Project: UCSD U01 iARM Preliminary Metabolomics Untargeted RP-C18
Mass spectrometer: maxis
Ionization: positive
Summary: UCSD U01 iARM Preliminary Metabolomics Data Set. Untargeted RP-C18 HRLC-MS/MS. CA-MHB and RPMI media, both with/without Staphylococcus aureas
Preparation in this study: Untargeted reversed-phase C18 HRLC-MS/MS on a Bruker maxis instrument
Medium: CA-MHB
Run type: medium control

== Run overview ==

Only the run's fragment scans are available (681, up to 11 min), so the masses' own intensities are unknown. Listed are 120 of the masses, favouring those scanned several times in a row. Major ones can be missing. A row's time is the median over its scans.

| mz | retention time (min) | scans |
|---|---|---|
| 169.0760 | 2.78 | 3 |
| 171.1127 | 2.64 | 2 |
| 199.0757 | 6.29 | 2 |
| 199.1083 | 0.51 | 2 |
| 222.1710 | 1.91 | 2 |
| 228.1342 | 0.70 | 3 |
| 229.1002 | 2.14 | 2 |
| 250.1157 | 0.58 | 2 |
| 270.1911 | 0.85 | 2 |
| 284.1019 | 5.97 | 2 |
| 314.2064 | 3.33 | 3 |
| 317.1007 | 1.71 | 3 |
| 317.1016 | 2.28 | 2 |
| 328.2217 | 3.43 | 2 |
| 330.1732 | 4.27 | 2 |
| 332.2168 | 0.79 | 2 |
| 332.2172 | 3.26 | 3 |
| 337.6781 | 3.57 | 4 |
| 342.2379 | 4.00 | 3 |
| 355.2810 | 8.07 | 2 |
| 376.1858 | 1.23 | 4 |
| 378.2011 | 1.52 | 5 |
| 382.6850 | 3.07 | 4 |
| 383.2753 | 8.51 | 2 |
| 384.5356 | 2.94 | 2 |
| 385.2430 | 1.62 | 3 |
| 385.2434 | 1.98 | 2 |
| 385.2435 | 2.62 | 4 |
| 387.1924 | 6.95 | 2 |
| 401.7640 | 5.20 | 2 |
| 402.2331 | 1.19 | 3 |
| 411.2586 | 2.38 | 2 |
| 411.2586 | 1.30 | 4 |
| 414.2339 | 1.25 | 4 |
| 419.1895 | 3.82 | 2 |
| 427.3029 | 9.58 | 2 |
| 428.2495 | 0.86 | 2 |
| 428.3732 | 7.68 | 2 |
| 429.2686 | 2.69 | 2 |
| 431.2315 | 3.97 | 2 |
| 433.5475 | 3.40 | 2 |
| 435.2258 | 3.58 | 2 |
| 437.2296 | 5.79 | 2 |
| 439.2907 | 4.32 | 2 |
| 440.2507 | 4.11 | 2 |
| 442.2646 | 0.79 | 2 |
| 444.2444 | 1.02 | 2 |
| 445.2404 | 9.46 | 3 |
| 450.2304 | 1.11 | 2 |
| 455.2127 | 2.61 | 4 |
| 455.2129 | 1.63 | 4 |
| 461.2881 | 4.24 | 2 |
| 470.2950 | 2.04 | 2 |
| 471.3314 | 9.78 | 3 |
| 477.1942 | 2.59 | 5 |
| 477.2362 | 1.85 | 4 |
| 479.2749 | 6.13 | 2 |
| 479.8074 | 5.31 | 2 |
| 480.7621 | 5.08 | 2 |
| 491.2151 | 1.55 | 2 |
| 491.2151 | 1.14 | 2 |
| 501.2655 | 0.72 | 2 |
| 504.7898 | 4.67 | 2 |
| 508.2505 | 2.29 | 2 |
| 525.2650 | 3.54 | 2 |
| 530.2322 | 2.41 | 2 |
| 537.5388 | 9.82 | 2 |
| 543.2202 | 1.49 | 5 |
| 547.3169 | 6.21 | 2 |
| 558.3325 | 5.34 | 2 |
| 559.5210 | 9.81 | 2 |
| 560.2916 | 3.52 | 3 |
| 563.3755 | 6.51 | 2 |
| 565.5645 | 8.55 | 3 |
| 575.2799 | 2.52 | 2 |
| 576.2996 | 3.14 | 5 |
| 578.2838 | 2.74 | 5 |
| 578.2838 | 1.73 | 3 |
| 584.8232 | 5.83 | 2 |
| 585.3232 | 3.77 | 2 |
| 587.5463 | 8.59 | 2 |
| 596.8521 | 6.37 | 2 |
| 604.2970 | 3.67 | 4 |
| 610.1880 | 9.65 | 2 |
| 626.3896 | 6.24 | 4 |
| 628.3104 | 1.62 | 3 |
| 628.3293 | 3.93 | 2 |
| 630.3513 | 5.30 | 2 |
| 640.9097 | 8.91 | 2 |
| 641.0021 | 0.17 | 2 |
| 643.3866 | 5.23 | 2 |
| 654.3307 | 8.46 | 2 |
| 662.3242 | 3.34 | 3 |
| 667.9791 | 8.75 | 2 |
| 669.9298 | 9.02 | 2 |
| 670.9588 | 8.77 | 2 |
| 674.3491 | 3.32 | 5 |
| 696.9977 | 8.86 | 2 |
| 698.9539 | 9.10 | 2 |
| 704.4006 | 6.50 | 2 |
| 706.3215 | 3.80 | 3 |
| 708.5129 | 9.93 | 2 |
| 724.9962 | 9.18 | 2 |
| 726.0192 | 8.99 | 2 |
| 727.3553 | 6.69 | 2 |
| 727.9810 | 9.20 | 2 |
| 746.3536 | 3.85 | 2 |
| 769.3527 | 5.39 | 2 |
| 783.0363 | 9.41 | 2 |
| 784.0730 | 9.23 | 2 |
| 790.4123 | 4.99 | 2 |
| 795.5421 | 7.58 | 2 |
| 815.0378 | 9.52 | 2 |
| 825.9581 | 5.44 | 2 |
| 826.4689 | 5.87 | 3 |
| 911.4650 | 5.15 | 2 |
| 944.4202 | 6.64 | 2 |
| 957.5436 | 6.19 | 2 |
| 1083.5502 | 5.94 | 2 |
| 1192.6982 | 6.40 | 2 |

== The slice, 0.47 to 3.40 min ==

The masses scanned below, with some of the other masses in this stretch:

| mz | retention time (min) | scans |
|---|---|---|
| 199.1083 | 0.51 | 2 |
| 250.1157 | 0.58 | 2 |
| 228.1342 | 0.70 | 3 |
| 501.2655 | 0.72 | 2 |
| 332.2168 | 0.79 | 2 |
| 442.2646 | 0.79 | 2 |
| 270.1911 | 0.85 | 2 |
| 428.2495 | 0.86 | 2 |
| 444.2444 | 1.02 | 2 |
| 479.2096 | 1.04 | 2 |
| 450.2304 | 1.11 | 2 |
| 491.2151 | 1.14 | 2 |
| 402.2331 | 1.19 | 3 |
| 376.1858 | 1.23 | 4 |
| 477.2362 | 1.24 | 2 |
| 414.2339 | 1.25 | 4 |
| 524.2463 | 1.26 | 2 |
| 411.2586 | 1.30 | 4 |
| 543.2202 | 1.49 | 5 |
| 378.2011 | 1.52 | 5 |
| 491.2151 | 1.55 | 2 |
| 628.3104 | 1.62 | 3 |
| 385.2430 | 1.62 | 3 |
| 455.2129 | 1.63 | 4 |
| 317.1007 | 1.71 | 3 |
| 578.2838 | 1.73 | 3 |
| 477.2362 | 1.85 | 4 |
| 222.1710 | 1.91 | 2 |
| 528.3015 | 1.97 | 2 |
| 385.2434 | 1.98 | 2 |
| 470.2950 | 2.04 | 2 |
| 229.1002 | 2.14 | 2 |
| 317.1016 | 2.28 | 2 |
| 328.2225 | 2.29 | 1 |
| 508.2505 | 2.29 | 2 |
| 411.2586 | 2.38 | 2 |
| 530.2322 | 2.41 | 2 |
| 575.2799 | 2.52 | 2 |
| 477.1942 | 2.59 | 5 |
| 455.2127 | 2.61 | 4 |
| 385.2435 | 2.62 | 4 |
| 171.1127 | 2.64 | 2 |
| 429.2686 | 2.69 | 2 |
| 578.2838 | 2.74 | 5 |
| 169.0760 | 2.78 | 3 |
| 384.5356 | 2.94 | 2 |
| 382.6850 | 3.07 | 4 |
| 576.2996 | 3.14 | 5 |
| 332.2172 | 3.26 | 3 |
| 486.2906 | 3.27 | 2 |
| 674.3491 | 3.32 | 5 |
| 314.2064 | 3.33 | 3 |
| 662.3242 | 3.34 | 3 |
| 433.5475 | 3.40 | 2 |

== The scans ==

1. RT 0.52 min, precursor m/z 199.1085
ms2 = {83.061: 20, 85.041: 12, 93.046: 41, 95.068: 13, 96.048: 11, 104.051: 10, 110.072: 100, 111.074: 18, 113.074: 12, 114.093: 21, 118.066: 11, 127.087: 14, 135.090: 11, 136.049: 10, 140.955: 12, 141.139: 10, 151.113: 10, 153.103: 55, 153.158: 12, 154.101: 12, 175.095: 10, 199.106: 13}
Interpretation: Tentative composition C9H15N2O3+. Confidence 0.80.
Fragment ions:
- 83.061 C4H7N2+ loss of C5H8O3
- 85.041 C3H5N2O+ loss of C6H10O2
- 93.046 C5H5N2+ loss of C4H10O3
- 104.051 C7H6N+
- 114.093 C6H12NO+ loss of C3H3NO2
- 118.066 C8H8N+
- 127.087 C6H11N2O+ loss of C3H4O2
- 153.103 C8H13N2O+ loss of CH2O2
- 199.106 C9H15N2O3+ (precursor)

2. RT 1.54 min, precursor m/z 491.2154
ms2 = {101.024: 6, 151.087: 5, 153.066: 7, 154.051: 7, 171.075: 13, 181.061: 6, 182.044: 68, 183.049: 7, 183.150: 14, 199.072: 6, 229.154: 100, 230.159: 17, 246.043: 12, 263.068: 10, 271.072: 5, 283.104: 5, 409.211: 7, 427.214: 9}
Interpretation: Likely formula C20H34N4O8S ([M+H]+, ion C20H35N4O8S+). Confidence 0.96.
Fragment ions:
- 101.024 C4H5O3+
- 151.087 C8H11N2O+
- 153.066 C7H9N2O2+
- 154.051 C7H8NO3+
- 171.075 C7H11N2O3+
- 181.061 C8H9N2O3+
- 182.044 C8H8NO4+
- 183.150 C10H19N2O+
- 199.072 C8H11N2O4+
- 229.154 C11H21N2O3+
- 271.072 C6H15N4O6S+

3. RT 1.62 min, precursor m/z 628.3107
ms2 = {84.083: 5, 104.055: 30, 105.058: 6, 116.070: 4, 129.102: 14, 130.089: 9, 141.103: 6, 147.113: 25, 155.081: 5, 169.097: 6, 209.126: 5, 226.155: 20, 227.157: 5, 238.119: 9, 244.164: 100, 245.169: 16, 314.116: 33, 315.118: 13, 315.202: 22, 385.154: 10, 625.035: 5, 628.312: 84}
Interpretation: Likely formula C27H45N7O8S ([M+H]+, ion C27H46N7O8S+). Confidence 0.94.
Chance of each structure for C27H45N7O8S [M+H]+:
- CSCCC(NC(=O)C(C)NC(=O)C1CCC(=O)N1)C(=O)NC(C)C(=O)N1CCCC1C(=O)NC(CCCCN)C(=O)O (in silico) 0.20
- something else 0.80
Fragment ions:
- 104.055 C4H10NS+
- 129.102 C6H13N2O+
- 130.089 C6H12NO2+
- 141.103 C7H13N2O+
- 147.113 C6H15N2O2+
- 169.097 C8H13N2O2+
- 209.126 C6H17N4O4+
- 226.155 C11H20N3O2+
- 238.119 C11H16N3O3+
- 244.164 C11H22N3O3+
- 628.312 C27H46N7O8S+ (precursor)

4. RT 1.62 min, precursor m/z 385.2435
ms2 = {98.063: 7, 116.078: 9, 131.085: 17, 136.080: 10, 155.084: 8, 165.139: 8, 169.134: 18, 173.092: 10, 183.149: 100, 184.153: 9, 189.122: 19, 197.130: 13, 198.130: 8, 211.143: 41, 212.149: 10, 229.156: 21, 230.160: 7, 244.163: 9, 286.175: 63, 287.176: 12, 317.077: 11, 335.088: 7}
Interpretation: Likely formula C18H32N4O5 ([M+H]+, ion C18H33N4O5+). Confidence 0.92.
Chance of each structure for C18H32N4O5 [M+H]+:
- CC(C)CC(NC(=O)C1CCCN1C(=O)C(N)C(C)C)C(=O)NCC(=O)O (in silico) 0.17
- CCC(C)C(NC(=O)C1CCCN1C(=O)C(N)C(C)C)C(=O)NCC(=O)O (in silico) 0.05
- something else 0.78
Fragment ions:
- 131.085 C10H11+
- 155.084 C7H11N2O2+
- 165.139 C10H17N2+
- 169.134 C9H17N2O+
- 173.092 C7H13N2O3+
- 183.149 C10H19N2O+
- 197.130 C10H17N2O2+ loss of C8H16N2O3
- 198.130 C14H16N+
- 229.156 C11H21N2O3+ loss of C7H12N2O2
- 286.175 C13H24N3O4+ loss of C5H9NO

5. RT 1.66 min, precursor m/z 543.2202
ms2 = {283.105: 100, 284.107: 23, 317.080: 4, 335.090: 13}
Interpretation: Composition C28H32N4NaO6+; not identified further. Confidence 0.98. Likely class: Carboxylic acids and derivatives.

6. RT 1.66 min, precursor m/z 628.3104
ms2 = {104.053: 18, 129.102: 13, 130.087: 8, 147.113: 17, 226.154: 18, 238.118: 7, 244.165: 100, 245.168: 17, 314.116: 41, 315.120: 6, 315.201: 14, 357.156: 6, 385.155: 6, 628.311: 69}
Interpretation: Likely formula C27H45N7O8S ([M+H]+, ion C27H46N7O8S+). Confidence 0.94. Likely class: Polypeptides.
Chance of each structure for C27H45N7O8S [M+H]+:
- CSCCC(NC(=O)C(C)NC(=O)C1CCC(=O)N1)C(=O)NC(C)C(=O)N1CCCC1C(=O)NC(CCCCN)C(=O)O (in silico) 0.20
- something else 0.80
Fragment ions:
- 104.053 C4H10NS+
- 129.102 C6H13N2O+
- 130.087 C6H12NO2+
- 147.113 C6H15N2O2+
- 244.165 C11H22N3O3+
- 628.311 C27H46N7O8S+ (precursor)

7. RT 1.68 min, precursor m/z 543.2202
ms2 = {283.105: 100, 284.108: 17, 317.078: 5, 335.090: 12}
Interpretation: Composition C28H32N4NaO6+; not identified further. Confidence 0.98.

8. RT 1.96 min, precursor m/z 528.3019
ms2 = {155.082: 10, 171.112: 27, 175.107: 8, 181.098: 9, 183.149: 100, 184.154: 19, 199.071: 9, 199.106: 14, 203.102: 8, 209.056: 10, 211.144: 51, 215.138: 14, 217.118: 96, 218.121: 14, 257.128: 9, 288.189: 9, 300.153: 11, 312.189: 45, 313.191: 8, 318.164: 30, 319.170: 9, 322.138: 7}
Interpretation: Likely formula C24H41N5O8 ([M+H]+, ion C24H42N5O8+). Confidence 0.94.
Chance of each structure for C24H41N5O8 [M+H]+:
- CC(C)CC(NC(=O)C1CCCN1)C(=O)NC(C(=O)N1CCCC1C(=O)NC(C(=O)O)C(C)O)C(C)O (in silico) 0.13
- CCC(C)C(NC(=O)C1CCCN1)C(=O)NC(C(=O)N1CCCC1C(=O)NC(C(=O)O)C(C)O)C(C)O (in silico) 0.05
- something else 0.82
Fragment ions:
- 155.082 C7H11N2O2+
- 181.098 C9H13N2O2+
- 183.149 C10H19N2O+
- 199.071 C8H11N2O4+
- 199.106 C4H15N4O5+
- 209.056 C9H9N2O4+
- 211.144 C11H19N2O2+
- 300.153 C8H22N5O7+

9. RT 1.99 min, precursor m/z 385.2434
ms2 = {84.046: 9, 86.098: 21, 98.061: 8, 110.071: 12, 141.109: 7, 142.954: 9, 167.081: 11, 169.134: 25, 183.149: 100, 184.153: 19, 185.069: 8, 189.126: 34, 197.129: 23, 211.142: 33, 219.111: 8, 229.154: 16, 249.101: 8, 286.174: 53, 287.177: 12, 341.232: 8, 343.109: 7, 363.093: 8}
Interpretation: Likely formula C18H32N4O5 ([M+H]+, ion C18H33N4O5+). Confidence 0.94.
Chance of each structure for C18H32N4O5 [M+H]+:
- CC(C)CC(NC(=O)C1CCCN1C(=O)C(N)C(C)C)C(=O)NCC(=O)O (in silico) 0.17
- CCC(C)C(NC(=O)C1CCCN1C(=O)C(N)C(C)C)C(=O)NCC(=O)O (in silico) 0.05
- something else 0.78
Fragment ions:
- 84.046 C4H6NO+
- 86.098 C5H12N+
- 98.061 C5H8NO+
- 110.071 C5H8N3+
- 167.081 C8H11N2O2+
- 169.134 C9H17N2O+
- 183.149 C10H19N2O+
- 185.069 C6H9N4O3+
- 197.129 C10H17N2O2+ loss of C8H16N2O3
- 211.142 C6H19N4O4+ loss of C12H14O
- 219.111 C7H15N4O4+ loss of C11H18O
- 229.154 C11H21N2O3+ loss of C7H12N2O2
- 286.174 C13H24N3O4+ loss of C5H9NO

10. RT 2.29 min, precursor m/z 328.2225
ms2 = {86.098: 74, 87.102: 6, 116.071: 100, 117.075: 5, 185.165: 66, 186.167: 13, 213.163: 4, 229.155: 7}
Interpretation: Likely formula C16H29N3O4 ([M+H]+, ion C16H30N3O4+). Confidence 0.95.
Chance of each structure for C16H29N3O4 [M+H]+:
- Ile-Val-Pro, CCC(C)C(N)C(=O)NC(C(=O)N1CCCC1C(=O)O)C(C)C 0.10
- Val-Ile-Pro, CCC(C)C(NC(=O)C(N)C(C)C)C(=O)N1CCCC1C(=O)O 0.08
- Leu-Val-Pro, CC(C)CC(N)C(=O)NC(C(=O)N1CCCC1C(=O)O)C(C)C 0.06
- Val-Leu-Pro, CC(C)CC(NC(=O)C(N)C(C)C)C(=O)N1CCCC1C(=O)O 0.04
- something else 0.72
Fragment ions:
- 86.098 C5H12N+
- 116.071 C5H10NO2+
- 185.165 C10H21N2O+ loss of C6H9NO3
- 213.163 C11H21N2O2+ loss of C5H9NO2
- 229.155 C11H21N2O3+ loss of C5H9NO

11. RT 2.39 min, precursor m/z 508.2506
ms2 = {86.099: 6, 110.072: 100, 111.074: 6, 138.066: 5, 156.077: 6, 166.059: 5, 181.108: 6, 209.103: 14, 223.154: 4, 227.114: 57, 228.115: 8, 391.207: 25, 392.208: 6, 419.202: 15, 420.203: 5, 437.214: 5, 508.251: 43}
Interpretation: Likely formula C22H33N7O7 ([M+H]+, ion C22H34N7O7+). Confidence 0.93.
Chance of each structure for C22H33N7O7 [M+H]+:
- CCC(C)C(NC(=O)CNC(=O)C1CCC(=O)N1)C(=O)NC(Cc1cnc[nH]1)C(=O)NC(C)C(=O)O (in silico) 0.21
- something else 0.79
Fragment ions:
- 86.099 C5H12N+
- 110.072 C5H8N3+
- 138.066 C6H8N3O+
- 156.077 C6H10N3O2+
- 419.202 C19H27N6O5+ loss of C3H7NO2
- 437.214 C19H29N6O6+ loss of C3H5NO
- 508.251 C22H34N7O7+ (precursor)

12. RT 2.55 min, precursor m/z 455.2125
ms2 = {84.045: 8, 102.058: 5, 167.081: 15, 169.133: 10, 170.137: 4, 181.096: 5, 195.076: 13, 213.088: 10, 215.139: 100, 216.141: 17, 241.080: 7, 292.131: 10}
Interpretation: Likely formula C20H30N4O8 ([M+H]+, ion C20H31N4O8+). Confidence 0.94.
Chance of each structure for C20H30N4O8 [M+H]+:
- CC(C)C(NC(=O)C1CCCN1C(=O)C(CCC(=O)O)NC(=O)C1CCC(=O)N1)C(=O)O (in silico) 0.22
- something else 0.78
Fragment ions:
- 84.045 C4H6NO+
- 167.081 C8H11N2O2+
- 169.133 C9H17N2O+
- 195.076 C9H11N2O3+
- 213.088 C9H13N2O4+
- 215.139 C10H19N2O3+

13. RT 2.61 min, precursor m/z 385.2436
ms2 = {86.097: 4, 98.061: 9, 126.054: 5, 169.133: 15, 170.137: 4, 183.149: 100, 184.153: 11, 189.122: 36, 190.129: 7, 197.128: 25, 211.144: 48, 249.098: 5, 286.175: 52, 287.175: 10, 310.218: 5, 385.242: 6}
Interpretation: Likely formula C18H32N4O5 ([M+H]+, ion C18H33N4O5+). Confidence 0.98.
Chance of each structure for C18H32N4O5 [M+H]+:
- CC(C)CC(NC(=O)C1CCCN1C(=O)C(N)C(C)C)C(=O)NCC(=O)O (in silico) 0.17
- CCC(C)C(NC(=O)C1CCCN1C(=O)C(N)C(C)C)C(=O)NCC(=O)O (in silico) 0.05
- something else 0.78
Fragment ions:
- 86.097 C5H12N+
- 98.061 C5H8NO+
- 126.054 C6H8NO2+
- 169.133 C9H17N2O+
- 183.149 C10H19N2O+
- 189.122 C8H17N2O3+ loss of C10H16N2O2
- 197.128 C10H17N2O2+ loss of C8H16N2O3
- 211.144 C11H19N2O2+ loss of C7H14N2O3
- 286.175 C13H24N3O4+ loss of C5H9NO
- 385.242 C18H33N4O5+ (precursor)

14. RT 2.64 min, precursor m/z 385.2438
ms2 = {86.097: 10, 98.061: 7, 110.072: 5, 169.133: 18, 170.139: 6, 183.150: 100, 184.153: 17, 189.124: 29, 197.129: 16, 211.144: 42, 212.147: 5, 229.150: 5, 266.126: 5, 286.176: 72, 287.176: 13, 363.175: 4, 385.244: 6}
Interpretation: Likely formula C18H32N4O5 ([M+H]+, ion C18H33N4O5+). Confidence 0.99.
Chance of each structure for C18H32N4O5 [M+H]+:
- CC(C)CC(NC(=O)C1CCCN1C(=O)C(N)C(C)C)C(=O)NCC(=O)O (in silico) 0.17
- CCC(C)C(NC(=O)C1CCCN1C(=O)C(N)C(C)C)C(=O)NCC(=O)O (in silico) 0.05
- something else 0.78
Fragment ions:
- 86.097 C5H12N+
- 98.061 C5H8NO+
- 110.072 C5H8N3+
- 169.133 C9H17N2O+
- 183.150 C10H19N2O+
- 189.124 C8H17N2O3+ loss of C10H16N2O2
- 197.129 C10H17N2O2+ loss of C8H16N2O3
- 211.144 C11H19N2O2+ loss of C7H14N2O3
- 286.176 C13H24N3O4+ loss of C5H9NO
- 287.176 C17H23N2O2+
- 385.244 C18H33N4O5+ (precursor)

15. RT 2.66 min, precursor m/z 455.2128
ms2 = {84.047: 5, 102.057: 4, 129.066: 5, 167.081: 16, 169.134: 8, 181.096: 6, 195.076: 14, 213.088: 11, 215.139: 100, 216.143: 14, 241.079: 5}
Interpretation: Likely formula C20H30N4O8 ([M+H]+, ion C20H31N4O8+). Confidence 0.96. Likely class: Polypeptides.
Chance of each structure for C20H30N4O8 [M+H]+:
- CC(C)C(NC(=O)C1CCCN1C(=O)C(CCC(=O)O)NC(=O)C1CCC(=O)N1)C(=O)O (in silico) 0.22
- something else 0.78
Fragment ions:
- 129.066 C5H9N2O2+
- 167.081 C8H11N2O2+
- 169.134 C9H17N2O+
- 195.076 C9H11N2O3+
- 213.088 C9H13N2O4+
- 215.139 C10H19N2O3+

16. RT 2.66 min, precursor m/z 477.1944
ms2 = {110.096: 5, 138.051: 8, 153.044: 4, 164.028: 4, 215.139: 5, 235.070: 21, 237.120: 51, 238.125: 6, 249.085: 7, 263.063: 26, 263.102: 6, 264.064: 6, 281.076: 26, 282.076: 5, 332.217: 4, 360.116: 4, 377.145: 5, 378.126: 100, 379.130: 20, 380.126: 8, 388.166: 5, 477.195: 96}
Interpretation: Comes out with scan 12, and together they fit one molecule, C20H30N4O8, as [M+H]+ there and [M+Na]+ here. So this ion is probably C20H30N4NaO8+.
Chance of each structure for C20H30N4O8 [M+Na]+:
- CC(C)C(NC(=O)C1CCCN1C(=O)C(CCC(=O)O)NC(=O)C1CCC(=O)N1)C(=O)O (in silico) 0.23
- something else 0.77
Fragment ions:
- 110.096 C7H12N+
- 360.116 C15H19N3NaO6+ loss of C5H11NO2
- 378.126 C15H21N3NaO7+ loss of C5H9NO
- 477.195 C20H30N4NaO8+ (precursor)

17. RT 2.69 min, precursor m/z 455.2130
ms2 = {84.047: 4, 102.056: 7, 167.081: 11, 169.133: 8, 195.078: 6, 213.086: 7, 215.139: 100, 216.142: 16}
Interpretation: Composition C20H31N4O8+; not identified further. Confidence 0.99.
Fragment ions:
- 102.056 C4H8NO2+
- 167.081 C8H11N2O2+
- 169.133 C9H17N2O+
- 195.078 C9H11N2O3+
- 215.139 C10H19N2O3+

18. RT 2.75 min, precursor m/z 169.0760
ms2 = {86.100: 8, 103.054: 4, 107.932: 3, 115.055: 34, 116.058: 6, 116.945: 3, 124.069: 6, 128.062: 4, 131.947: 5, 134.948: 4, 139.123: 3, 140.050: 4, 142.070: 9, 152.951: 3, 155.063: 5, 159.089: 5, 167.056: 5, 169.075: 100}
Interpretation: Likely formula C11H8N2 ([M+H]+, ion C11H9N2+). Confidence 0.94.
Chance of each structure for C11H8N2 [M+H]+:
- Carboline, c1ccc2c(c1)[nH]c1ncccc12 0.11
- Norharman, c1ccc2c(c1)[nH]c1cnccc12 0.08
- c1c[nH]c2cc3ccncc3c-2c1 0.03
- something else 0.78
Fragment ions:
- 103.054 C8H7+ loss of C3H2N2
- 115.055 C9H7+ loss of C2H2N2
- 140.050 C10H6N+ loss of CH3N
- 155.063 C10H7N2+ loss of CH2
- 169.075 C11H9N2+ (precursor)

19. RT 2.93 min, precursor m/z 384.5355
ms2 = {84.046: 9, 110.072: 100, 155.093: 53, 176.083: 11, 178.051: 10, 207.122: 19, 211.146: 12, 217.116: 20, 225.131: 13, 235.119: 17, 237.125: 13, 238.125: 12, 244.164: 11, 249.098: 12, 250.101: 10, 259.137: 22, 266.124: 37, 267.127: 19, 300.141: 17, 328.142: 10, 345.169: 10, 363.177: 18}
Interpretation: Small ions: 84.046 C4H6NO+.

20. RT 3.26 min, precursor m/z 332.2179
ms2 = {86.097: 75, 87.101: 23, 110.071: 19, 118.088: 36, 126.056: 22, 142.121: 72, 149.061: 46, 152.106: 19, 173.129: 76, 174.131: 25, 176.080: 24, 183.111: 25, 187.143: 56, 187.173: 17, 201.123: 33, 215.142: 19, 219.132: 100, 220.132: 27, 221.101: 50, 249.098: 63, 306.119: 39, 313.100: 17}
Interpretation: Likely formula C15H29N3O5 ([M+H]+, ion C15H30N3O5+). Confidence 0.94.
Chance of each structure for C15H29N3O5 [M+H]+:
- Leu-Thr-Val, CC(C)CC(N)C(=O)NC(C(=O)NC(C(=O)O)C(C)C)C(C)O 0.07
- Ile-Thr-Val, CCC(C)C(N)C(=O)NC(C(=O)NC(C(=O)O)C(C)C)C(C)O 0.05
- something else 0.88
Fragment ions:
- 86.097 C5H12N+
- 110.071 C5H8N3+
- 118.088 C5H12NO2+
- 126.056 C6H8NO2+
- 149.061 C9H9O2+
- 152.106 C9H14NO+ loss of C6H16N2O4
- 173.129 C8H17N2O2+ loss of C7H13NO3
- 183.111 C9H15N2O2+ loss of C6H15NO3
- 187.143 C9H19N2O2+ loss of C6H11NO3
- 201.123 C9H17N2O3+ loss of C6H13NO2
- 219.132 C9H19N2O4+ loss of C6H11NO

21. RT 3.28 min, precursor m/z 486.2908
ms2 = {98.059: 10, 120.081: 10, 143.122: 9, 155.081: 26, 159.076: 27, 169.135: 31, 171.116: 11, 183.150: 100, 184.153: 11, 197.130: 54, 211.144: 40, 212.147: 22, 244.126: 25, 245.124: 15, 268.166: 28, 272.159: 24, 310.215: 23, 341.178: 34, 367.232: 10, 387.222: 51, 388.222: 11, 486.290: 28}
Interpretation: Likely formula C22H39N5O7 ([M+H]+, ion C22H40N5O7+). Confidence 0.93. Likely class: Polypeptides.
Fragment ions:
- 98.059 C5H8NO+
- 120.081 C8H10N+
- 159.076 C6H11N2O3+
- 169.135 C9H17N2O+
- 171.116 C13H15+
- 183.150 C10H19N2O+
- 197.130 C10H17N2O2+
- 211.144 C11H19N2O2+
- 244.126 C5H18N5O6+
- 245.124 C9H17N4O4+
- 268.166 C13H22N3O3+
- 387.222 C17H31N4O6+ loss of C5H9NO
- 486.290 C22H40N5O7+ (precursor)

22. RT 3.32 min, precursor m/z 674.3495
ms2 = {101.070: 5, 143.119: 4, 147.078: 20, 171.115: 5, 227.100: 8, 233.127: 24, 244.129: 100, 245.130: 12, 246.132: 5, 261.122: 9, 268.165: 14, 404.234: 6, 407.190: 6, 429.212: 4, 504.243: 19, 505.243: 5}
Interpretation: Likely formula C32H47N7O9 ([M+H]+, ion C32H48N7O9+). Confidence 0.94.
Chance of each structure for C32H47N7O9 [M+H]+:
- CC(N)C(=O)NC(C(=O)N1CCCC1C(=O)NC(Cc1ccc(O)cc1)C(=O)N1CCCC1C(=O)NC(CCC(N)=O)C(=O)O)C(C)C 0.51
- something else 0.49
Fragment ions:
- 101.070 C4H9N2O+
- 143.119 C7H15N2O+
- 147.078 C5H11N2O3+
- 171.115 C8H15N2O2+
- 227.100 C5H15N4O6+

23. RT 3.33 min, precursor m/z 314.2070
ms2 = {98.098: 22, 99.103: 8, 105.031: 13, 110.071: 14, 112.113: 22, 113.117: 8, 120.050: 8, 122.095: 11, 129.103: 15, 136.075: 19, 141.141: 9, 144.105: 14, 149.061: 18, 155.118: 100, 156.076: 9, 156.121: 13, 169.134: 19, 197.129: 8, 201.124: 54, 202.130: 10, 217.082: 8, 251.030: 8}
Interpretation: Composition C15H28N3O4+; not identified further. Confidence 0.95.
Fragment ions:
- 98.098 C6H12N+
- 105.031 C2H5N2O3+
- 110.071 C5H8N3+
- 112.113 C7H14N+
- 122.095 C3H12N3O2+ loss of C12H16O2
- 129.103 C6H13N2O+ loss of C9H15NO3
- 136.075 C8H10NO+ loss of C7H18N2O3
- 149.061 C9H9O2+
- 155.118 C8H15N2O+ loss of C7H13NO3
- 156.076 C6H10N3O2+ loss of C9H18O2
- 169.134 C9H17N2O+ loss of C6H11NO3
- 197.129 C10H17N2O2+ loss of C5H11NO2
- 201.124 C9H17N2O3+ loss of C6H11NO

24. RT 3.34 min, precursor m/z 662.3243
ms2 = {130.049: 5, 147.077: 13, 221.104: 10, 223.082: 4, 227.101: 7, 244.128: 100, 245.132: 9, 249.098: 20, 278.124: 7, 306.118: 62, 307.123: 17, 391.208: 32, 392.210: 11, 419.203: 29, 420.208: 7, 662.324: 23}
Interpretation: Likely formula C29H43N9O9 ([M+H]+, ion C29H44N9O9+). Confidence 0.98.
Chance of each structure for C29H43N9O9 [M+H]+:
- CC(C)CC(NC(=O)CNC(=O)C(Cc1cnc[nH]1)NC(=O)C1CCC(=O)N1)C(=O)N1CCCC1C(=O)NC(CCC(N)=O)C(=O)O (in silico) 0.12
- CCC(C)C(NC(=O)CNC(=O)C(Cc1cnc[nH]1)NC(=O)C1CCC(=O)N1)C(=O)N1CCCC1C(=O)NC(CCC(N)=O)C(=O)O (in silico) 0.09
- something else 0.79
Fragment ions:
- 147.077 C5H11N2O3+
- 662.324 C29H44N9O9+ (precursor)

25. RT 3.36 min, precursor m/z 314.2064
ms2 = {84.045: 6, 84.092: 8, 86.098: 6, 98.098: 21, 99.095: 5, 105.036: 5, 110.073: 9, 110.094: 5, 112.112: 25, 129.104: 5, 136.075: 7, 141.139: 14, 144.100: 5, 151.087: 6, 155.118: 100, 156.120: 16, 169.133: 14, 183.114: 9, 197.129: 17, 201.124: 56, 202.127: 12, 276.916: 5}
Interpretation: Composition C15H28N3O4+; not identified further. Confidence 0.99.
Fragment ions:
- 84.045 C4H6NO+
- 86.098 C5H12N+
- 98.098 C6H12N+
- 112.112 C7H14N+
- 129.104 C6H13N2O+ loss of C9H15NO3
- 136.075 C8H10NO+ loss of C7H18N2O3
- 141.139 C8H17N2+ loss of C7H11NO4
- 151.087 C8H11N2O+ loss of C7H17NO3
- 155.118 C8H15N2O+ loss of C7H13NO3
- 169.133 C9H17N2O+ loss of C6H11NO3
- 183.114 C9H15N2O2+ loss of C6H13NO2
- 197.129 C10H17N2O2+ loss of C5H11NO2
- 201.124 C9H17N2O3+ loss of C6H11NO

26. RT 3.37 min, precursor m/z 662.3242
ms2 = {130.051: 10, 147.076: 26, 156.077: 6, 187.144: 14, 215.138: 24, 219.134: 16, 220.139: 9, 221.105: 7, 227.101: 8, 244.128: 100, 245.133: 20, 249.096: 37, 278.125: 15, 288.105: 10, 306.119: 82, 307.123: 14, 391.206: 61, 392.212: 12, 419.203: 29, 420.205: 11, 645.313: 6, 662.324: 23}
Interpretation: Likely formula C29H43N9O9 ([M+H]+, ion C29H44N9O9+). Confidence 0.96.
Chance of each structure for C29H43N9O9 [M+H]+:
- CC(C)CC(NC(=O)CNC(=O)C(Cc1cnc[nH]1)NC(=O)C1CCC(=O)N1)C(=O)N1CCCC1C(=O)NC(CCC(N)=O)C(=O)O (in silico) 0.12
- CCC(C)C(NC(=O)CNC(=O)C(Cc1cnc[nH]1)NC(=O)C1CCC(=O)N1)C(=O)N1CCCC1C(=O)NC(CCC(N)=O)C(=O)O (in silico) 0.09
- something else 0.79
Fragment ions:
- 130.051 C5H8NO3+
- 147.076 C5H11N2O3+
- 156.077 C6H10N3O2+
- 187.144 C9H19N2O2+
- 662.324 C29H44N9O9+ (precursor)

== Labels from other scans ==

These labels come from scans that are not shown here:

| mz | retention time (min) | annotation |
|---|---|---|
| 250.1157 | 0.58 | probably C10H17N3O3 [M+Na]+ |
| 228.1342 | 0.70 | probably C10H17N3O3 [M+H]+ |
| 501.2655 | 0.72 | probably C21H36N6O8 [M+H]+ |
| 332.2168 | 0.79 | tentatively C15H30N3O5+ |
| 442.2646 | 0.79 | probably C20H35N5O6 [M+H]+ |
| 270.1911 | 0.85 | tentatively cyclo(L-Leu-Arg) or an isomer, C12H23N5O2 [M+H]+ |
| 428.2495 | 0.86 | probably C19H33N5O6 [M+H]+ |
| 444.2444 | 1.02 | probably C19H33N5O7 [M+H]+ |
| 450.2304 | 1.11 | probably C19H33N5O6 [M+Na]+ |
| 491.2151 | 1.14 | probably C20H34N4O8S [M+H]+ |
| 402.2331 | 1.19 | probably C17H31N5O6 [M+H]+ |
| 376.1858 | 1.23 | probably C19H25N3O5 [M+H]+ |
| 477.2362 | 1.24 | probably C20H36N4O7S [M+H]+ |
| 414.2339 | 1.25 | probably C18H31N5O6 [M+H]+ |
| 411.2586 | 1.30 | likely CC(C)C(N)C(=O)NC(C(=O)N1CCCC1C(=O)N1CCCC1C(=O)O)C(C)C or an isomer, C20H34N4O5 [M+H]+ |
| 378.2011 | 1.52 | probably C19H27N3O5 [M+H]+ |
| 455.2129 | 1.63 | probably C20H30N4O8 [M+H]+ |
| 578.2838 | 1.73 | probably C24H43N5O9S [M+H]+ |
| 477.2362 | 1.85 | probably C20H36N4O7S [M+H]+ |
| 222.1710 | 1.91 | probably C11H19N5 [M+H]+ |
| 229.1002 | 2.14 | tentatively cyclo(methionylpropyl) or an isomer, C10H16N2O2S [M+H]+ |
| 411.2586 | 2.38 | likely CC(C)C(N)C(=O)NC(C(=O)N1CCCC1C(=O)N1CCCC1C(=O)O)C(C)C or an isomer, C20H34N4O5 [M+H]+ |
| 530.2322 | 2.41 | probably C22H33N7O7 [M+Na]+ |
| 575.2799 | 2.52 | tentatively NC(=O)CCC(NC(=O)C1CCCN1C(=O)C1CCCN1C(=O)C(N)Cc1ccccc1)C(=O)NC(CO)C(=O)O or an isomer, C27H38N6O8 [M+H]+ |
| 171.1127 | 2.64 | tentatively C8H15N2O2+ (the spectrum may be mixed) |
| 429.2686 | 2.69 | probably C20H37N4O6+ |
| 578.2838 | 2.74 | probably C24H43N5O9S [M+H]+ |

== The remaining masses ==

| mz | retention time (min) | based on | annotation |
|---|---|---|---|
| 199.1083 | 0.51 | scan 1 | tentatively C9H15N2O3+ |
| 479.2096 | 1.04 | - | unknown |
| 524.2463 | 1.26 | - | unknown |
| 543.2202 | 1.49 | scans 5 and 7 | C28H32N4NaO6+ |
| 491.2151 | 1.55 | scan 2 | probably C20H34N4O8S [M+H]+ |
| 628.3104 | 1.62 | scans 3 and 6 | probably C27H45N7O8S [M+H]+ |
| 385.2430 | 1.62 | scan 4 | probably C18H32N4O5 [M+H]+ |
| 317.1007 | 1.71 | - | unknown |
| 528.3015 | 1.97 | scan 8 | probably C24H41N5O8 [M+H]+ |
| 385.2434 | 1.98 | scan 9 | probably C18H32N4O5 [M+H]+ |
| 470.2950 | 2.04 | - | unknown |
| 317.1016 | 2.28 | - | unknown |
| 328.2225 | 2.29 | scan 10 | probably C16H29N3O4 [M+H]+ |
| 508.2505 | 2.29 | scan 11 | probably C22H33N7O7 [M+H]+ |
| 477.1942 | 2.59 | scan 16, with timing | probably [M+Na]+ of the molecule that gives 455.2127 (C20H30N4O8) |
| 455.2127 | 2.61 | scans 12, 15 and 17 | probably C20H30N4O8 [M+H]+ |
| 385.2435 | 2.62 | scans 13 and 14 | probably C18H32N4O5 [M+H]+ |
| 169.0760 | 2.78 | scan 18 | probably C11H8N2 [M+H]+ |
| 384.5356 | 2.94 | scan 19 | unknown |
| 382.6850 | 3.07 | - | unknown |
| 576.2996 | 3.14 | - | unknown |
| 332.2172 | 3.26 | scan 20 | probably C15H29N3O5 [M+H]+ |
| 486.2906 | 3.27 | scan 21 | probably C22H39N5O7 [M+H]+ |
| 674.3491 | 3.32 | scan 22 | probably C32H47N7O9 [M+H]+ |
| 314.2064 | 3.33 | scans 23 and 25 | C15H28N3O4+ |
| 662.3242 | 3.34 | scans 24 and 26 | probably C29H43N9O9 [M+H]+ |
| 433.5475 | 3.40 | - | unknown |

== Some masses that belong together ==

- At 2.61 min, 2 masses probably come from one molecule, C20H30N4O8: 455.2127 [M+H]+ and 477.1942 [M+Na]+.